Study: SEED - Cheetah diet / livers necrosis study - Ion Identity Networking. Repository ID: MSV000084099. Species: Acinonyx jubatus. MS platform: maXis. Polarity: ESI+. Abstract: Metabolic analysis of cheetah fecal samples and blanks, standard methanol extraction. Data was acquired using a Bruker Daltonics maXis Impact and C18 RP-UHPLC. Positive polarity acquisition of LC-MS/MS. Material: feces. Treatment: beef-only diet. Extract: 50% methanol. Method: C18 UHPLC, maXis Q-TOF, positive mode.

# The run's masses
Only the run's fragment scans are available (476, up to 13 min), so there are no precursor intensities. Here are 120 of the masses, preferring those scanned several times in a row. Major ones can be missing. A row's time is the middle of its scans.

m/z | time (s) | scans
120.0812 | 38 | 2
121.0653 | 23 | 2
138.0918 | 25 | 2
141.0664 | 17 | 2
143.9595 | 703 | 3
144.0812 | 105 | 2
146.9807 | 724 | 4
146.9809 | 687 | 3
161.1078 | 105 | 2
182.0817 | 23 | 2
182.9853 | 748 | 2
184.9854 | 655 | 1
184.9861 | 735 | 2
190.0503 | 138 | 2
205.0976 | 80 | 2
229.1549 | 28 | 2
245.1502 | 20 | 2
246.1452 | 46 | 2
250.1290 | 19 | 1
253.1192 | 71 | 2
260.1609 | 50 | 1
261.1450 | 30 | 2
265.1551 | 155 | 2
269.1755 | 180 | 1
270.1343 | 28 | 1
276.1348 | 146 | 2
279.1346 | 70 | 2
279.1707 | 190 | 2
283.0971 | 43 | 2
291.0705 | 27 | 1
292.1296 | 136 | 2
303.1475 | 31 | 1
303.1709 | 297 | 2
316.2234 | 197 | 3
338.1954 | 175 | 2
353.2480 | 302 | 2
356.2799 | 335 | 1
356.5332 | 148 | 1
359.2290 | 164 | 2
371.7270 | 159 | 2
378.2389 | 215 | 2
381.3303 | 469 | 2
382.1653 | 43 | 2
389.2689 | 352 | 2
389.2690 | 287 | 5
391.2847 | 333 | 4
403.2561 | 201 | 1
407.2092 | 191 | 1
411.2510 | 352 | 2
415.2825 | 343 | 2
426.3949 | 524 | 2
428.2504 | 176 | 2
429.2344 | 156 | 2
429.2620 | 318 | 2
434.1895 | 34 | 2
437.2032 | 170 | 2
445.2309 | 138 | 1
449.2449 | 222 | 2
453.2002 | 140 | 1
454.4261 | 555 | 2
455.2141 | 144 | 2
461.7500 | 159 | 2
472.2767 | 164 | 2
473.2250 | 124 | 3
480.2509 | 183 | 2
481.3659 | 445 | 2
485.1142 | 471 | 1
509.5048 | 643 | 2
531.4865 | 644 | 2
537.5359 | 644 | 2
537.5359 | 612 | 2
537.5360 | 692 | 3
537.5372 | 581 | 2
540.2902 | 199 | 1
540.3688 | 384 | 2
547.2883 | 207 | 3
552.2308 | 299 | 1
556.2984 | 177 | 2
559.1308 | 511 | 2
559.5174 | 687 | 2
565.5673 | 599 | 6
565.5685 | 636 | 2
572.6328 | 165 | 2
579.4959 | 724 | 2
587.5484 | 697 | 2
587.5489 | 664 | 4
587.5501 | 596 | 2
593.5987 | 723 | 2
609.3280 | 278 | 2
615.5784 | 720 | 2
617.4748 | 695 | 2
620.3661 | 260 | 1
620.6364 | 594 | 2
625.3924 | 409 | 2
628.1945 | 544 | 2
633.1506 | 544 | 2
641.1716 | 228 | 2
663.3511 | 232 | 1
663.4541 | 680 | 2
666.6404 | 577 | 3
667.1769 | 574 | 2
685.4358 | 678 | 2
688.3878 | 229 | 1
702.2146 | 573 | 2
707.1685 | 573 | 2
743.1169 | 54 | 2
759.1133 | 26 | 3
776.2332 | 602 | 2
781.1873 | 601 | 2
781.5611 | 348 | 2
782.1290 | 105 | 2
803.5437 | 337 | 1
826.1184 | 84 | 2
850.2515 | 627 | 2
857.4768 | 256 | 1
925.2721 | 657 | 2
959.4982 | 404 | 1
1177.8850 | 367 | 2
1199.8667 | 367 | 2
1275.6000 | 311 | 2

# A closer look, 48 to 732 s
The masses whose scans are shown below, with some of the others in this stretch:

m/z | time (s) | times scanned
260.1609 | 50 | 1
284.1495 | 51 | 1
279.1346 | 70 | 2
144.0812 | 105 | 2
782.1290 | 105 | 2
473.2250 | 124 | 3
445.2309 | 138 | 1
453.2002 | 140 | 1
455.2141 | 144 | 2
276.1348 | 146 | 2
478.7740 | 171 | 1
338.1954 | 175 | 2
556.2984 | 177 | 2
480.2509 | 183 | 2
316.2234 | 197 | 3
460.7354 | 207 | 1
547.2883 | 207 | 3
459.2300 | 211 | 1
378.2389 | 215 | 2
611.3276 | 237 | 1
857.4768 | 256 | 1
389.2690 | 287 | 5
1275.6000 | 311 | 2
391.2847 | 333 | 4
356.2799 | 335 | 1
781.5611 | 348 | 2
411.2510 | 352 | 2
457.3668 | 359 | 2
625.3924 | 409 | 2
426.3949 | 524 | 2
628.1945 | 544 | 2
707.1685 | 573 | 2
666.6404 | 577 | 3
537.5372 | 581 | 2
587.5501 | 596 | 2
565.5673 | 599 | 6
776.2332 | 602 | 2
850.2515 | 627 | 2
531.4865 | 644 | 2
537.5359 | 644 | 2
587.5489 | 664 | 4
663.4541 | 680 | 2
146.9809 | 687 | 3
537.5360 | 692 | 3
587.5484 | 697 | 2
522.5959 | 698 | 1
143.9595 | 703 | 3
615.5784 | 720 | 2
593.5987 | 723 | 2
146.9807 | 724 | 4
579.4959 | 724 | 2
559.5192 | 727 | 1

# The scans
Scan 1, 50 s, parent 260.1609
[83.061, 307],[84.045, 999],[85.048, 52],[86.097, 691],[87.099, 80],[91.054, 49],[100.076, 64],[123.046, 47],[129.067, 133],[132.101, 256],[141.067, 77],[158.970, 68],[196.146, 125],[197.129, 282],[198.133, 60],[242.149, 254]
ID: [M+H]+ of C11H21N3O4; a weak lead is Gln-Leu, CC(C)CC(NC(=O)C(N)CCC(N)=O)C(=O)O or something close to it. Confidence 0.54.
Fragment ions:
- 83.061: C4H7N2+
- 84.045: C4H6NO+
- 86.097: C5H12N+
- 91.054: C7H7+
- 100.076: C5H10NO+
- 129.067: C5H9N2O2+
- 141.067: C6H9N2O2+
- 197.129: C10H17N2O2+

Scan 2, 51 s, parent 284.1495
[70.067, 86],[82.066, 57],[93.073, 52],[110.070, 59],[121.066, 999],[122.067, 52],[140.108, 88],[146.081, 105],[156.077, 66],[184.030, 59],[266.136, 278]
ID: C14H22NO5+; most likely C14H21NO5 as [M+H]+. No structure assigned. A better scan would help confirm this. Confidence 0.92.
Fragment ions:
- 82.066: C5H8N+
- 121.066: C8H9O+
- 140.108: C8H14NO+
- 146.081: C6H12NO3+
Possible structures for C14H21NO5 [M+H]+ (probability):
- OCC1C(O)C(O)C(O)CN1CCc1ccc(O)cc1 (in silico) (0.12)
- none of these (0.88)

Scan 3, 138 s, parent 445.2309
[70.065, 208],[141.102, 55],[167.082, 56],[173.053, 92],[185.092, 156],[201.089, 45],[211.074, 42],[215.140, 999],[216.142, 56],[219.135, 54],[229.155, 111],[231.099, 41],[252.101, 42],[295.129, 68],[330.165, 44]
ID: C19H33N4O8+; most likely C19H32N4O8 as [M+H]+. No structure assigned. Confidence 0.75.
Fragment ions:
- 70.065: C4H8N+
- 141.102: C7H13N2O+
- 167.082: C8H11N2O2+
- 185.092: C8H13N2O3+
- 215.140: C10H19N2O3+
- 219.135: C9H19N2O4+
- 229.155: C11H21N2O3+
- 231.099: C9H15N2O5+
- 252.101: C16H14NO2+
- 295.129: C14H19N2O5+
- 330.165: C14H24N3O6+

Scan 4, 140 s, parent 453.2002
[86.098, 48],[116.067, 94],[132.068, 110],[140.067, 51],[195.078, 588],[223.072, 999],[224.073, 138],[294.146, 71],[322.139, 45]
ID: Tentative composition C20H29N4O8+. Confidence 0.66.
Fragment ions:
- 132.068: C8H8N2+•
- 195.078: C9H11N2O3+
- 223.072: C10H11N2O4+
- 294.146: C14H20N3O4+

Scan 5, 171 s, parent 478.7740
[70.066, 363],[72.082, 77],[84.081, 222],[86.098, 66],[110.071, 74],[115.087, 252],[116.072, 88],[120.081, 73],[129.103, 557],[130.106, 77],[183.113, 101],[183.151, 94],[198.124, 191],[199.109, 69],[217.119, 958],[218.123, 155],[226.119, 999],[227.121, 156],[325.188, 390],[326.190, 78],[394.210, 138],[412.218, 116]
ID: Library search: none. No formula scored well. By mass alone: 129.103 C6H13N2O+, 120.081 C8H10N+, 115.087 C5H11N2O+, 86.098 C5H12N+, 84.081 C5H10N+, 70.066 C4H8N+.

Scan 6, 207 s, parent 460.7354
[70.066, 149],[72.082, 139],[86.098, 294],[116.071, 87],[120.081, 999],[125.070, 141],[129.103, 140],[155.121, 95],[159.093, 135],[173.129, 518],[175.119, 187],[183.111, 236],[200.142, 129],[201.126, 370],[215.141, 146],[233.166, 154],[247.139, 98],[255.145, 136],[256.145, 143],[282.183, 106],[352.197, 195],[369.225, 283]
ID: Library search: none. No formula scored well. By mass alone: 129.103 C6H13N2O+, 120.081 C8H10N+, 116.071 C5H10NO2+.

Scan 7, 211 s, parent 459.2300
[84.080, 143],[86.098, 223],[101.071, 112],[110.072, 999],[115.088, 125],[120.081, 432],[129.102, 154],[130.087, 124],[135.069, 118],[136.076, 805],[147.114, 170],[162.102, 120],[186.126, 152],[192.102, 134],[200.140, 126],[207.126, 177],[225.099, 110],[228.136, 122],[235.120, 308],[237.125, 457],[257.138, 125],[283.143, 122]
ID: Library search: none. No formula scored well. By mass alone: 130.087 C6H12NO2+, 120.081 C8H10N+, 101.071 C4H9N2O+, 84.080 C5H10N+.

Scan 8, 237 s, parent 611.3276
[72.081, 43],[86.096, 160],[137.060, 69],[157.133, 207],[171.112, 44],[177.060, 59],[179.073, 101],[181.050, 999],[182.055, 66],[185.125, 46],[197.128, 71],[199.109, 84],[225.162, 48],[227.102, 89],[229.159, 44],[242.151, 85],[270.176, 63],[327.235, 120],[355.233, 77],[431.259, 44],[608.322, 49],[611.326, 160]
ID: Tentative composition C32H44N5O7+. The selected precursor is its M+1 isotope peak. Confidence 0.59.

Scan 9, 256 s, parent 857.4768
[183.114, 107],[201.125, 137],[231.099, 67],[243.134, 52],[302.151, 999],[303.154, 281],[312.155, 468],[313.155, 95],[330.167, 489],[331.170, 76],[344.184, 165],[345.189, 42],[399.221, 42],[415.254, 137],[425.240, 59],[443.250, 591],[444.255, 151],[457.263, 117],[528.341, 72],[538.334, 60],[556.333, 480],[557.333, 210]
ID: Tentative composition C42H65N8O11+. Confidence 0.65.
Fragment ions:
- 183.114: C9H15N2O2+
- 201.125: C9H17N2O3+
- 243.134: C11H19N2O4+
- 302.151: C16H20N3O3+

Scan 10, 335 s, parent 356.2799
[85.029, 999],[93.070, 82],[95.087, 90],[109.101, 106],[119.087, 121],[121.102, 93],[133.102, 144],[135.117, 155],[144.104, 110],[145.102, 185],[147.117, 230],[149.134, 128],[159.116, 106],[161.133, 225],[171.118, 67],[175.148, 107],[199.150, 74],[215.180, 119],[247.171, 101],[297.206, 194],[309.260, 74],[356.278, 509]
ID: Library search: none. Ranked ion formulas (unconfirmed): C20H38NO4+ 0.80. Assuming C20H38NO4+: fragments: 297.206 C17H29O4+, 175.148 C13H19+, 171.118 C13H15+, 161.133 C12H17+, 149.134 C11H17+, 147.117 C11H15+, 145.102 C11H13+, 135.117 C10H15+, 133.102 C10H13+, 121.102 C9H13+, 109.101 C8H13+, 95.087 C7H11+, 93.070 C7H9+, 85.029 C4H5O2+. Precursor loses C3H9N to 297.206.

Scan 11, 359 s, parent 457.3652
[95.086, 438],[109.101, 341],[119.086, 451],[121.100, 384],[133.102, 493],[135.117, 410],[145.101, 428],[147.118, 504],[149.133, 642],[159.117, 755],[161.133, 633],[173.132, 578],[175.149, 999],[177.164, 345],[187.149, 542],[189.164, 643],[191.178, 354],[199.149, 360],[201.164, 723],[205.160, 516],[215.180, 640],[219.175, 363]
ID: C30H49O3+; most likely C30H48O3 as [M+H]+. No structure assigned. Confidence 0.76.
Fragment ions:
- 95.086: C7H11+
- 109.101: C8H13+
- 119.086: C9H11+
- 133.102: C10H13+
- 135.117: C10H15+
- 145.101: C11H13+
- 147.118: C11H15+
- 149.133: C11H17+
- 159.117: C12H15+
- 161.133: C12H17+
- 173.132: C13H17+
- 175.149: C13H19+
- 177.164: C13H21+
- 187.149: C14H19+
- 189.164: C14H21+
- 199.149: C15H19+
- 201.164: C15H21+
- 205.160: C14H21O+
- 215.180: C16H23+
- 219.175: C15H23O+

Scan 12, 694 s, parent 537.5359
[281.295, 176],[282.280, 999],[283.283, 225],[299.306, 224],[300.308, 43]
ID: [M+H]+ of C34H68N2O2; a weak lead is N-[2-(hexadecanoylamino)ethyl]hexadecanamide, CCCCCCCCCCCCCCCC(=O)NCCNC(=O)CCCCCCCCCCCCCCC or something close to it. Confidence 0.68. Class: Fatty Acyls.
Fragment ions:
- 281.295: C18H37N2+
- 282.280: C18H36NO+
- 299.306: C18H39N2O+

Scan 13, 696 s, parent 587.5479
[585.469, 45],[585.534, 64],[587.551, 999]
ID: Reads as inorganic or metal-containing ion. A better scan would help confirm this. Confidence 0.78.

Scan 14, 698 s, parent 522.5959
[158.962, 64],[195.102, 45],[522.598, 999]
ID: Tentative composition C36H76N+. A better scan would help confirm this.

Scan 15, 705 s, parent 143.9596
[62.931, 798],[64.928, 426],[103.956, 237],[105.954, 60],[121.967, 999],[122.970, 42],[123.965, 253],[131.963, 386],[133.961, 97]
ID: Reads as inorganic or metal-containing ion. Confidence 0.80.

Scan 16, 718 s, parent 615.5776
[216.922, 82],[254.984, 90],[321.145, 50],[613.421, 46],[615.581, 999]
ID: Reads as inorganic or metal-containing ion. A better scan would help confirm this. Confidence 0.77.

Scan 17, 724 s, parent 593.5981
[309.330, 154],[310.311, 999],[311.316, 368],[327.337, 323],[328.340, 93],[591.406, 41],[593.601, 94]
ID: Tentative composition C38H77N2O2+. The call may need more than this one scan. Confidence 0.80.
Fragment ions:
- 310.311: C20H40NO+
- 327.337: C20H43N2O+
- 593.601: C38H77N2O2+ (precursor)
Possible structures for C38H76N2O2 [M+H]+ (probability):
- CCCCCCCCCCCCCCCCCC(=O)NCCNC(=O)CCCCCCCCCCCCCCCCC (0.52)
- N-(2-aminoethyl)-N-octadecanoyloctadecanamide, CCCCCCCCCCCCCCCCCC(=O)N(CCN)C(=O)CCCCCCCCCCCCCCCCC (0.03)
- none of these (0.45)

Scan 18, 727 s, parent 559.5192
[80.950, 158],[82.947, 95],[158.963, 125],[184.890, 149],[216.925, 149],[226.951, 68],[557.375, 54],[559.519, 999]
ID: Reads as inorganic or metal-containing ion. Confidence 0.80.

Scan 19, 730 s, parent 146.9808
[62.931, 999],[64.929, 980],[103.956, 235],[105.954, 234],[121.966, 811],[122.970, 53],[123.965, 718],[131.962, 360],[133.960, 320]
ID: Reads as inorganic or metal-containing ion. Confidence 0.80.

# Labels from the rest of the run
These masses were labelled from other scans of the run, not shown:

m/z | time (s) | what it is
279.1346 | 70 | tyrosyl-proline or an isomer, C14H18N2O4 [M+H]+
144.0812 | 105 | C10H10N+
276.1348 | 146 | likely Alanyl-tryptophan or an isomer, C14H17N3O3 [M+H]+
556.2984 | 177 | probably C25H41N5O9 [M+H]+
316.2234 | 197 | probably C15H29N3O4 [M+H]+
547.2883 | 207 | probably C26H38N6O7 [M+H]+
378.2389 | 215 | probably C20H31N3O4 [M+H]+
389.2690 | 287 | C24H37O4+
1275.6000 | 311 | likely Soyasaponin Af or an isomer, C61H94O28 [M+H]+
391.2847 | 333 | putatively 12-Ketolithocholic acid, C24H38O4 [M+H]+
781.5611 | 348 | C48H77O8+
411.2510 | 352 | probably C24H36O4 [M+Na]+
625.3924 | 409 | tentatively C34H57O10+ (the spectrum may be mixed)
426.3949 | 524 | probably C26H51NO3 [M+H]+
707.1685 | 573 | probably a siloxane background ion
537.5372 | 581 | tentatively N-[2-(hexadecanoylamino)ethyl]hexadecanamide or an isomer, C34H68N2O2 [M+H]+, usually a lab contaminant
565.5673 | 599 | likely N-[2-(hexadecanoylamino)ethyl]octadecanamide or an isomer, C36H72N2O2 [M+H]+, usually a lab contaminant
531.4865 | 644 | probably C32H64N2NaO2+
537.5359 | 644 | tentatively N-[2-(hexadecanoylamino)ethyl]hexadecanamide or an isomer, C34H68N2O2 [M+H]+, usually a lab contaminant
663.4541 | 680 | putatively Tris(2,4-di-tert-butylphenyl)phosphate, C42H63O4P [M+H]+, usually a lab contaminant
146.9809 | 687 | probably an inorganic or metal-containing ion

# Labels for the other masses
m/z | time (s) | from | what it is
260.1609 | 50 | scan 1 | tentatively Gln-Leu or an isomer, C11H21N3O4 [M+H]+
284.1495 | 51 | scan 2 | probably C14H21NO5 [M+H]+
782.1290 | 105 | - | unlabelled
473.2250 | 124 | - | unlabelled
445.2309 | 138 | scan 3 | probably C19H32N4O8 [M+H]+
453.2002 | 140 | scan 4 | tentatively C20H29N4O8+
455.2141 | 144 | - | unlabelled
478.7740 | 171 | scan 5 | unlabelled
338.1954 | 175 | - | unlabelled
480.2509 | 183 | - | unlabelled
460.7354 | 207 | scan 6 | unlabelled
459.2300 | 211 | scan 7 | unlabelled
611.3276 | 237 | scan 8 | perhaps an isotope peak of C32H44N5O7+
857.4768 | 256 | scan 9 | tentatively C42H65N8O11+
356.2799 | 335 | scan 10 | unlabelled
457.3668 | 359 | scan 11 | probably C30H48O3 [M+H]+
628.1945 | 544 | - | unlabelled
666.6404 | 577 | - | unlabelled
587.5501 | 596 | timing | probably [M+Na]+ of the molecule that gives 565.5673 (likely N-[2-(hexadecanoylamino)ethyl]octadecanamide or an isomer), usually a lab contaminant
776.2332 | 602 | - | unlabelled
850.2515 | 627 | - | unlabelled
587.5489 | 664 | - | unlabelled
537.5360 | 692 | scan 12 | tentatively N-[2-(hexadecanoylamino)ethyl]hexadecanamide or an isomer, C34H68N2O2 [M+H]+, usually a lab contaminant
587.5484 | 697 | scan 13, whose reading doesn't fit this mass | unlabelled
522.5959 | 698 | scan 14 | tentatively C36H76N+
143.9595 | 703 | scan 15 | probably an inorganic or metal-containing ion
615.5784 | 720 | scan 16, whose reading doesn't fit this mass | unlabelled
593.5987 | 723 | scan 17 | tentatively C38H77N2O2+
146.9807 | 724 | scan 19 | probably an inorganic or metal-containing ion
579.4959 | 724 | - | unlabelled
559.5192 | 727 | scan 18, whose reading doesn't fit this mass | unlabelled

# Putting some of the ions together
- At 599 s, 2 masses probably come from one molecule, likely N-[2-(hexadecanoylamino)ethyl]octadecanamide or an isomer (C36H72N2O2), usually a lab contaminant: 565.5673 [M+H]+ and 587.5501 [M+Na]+.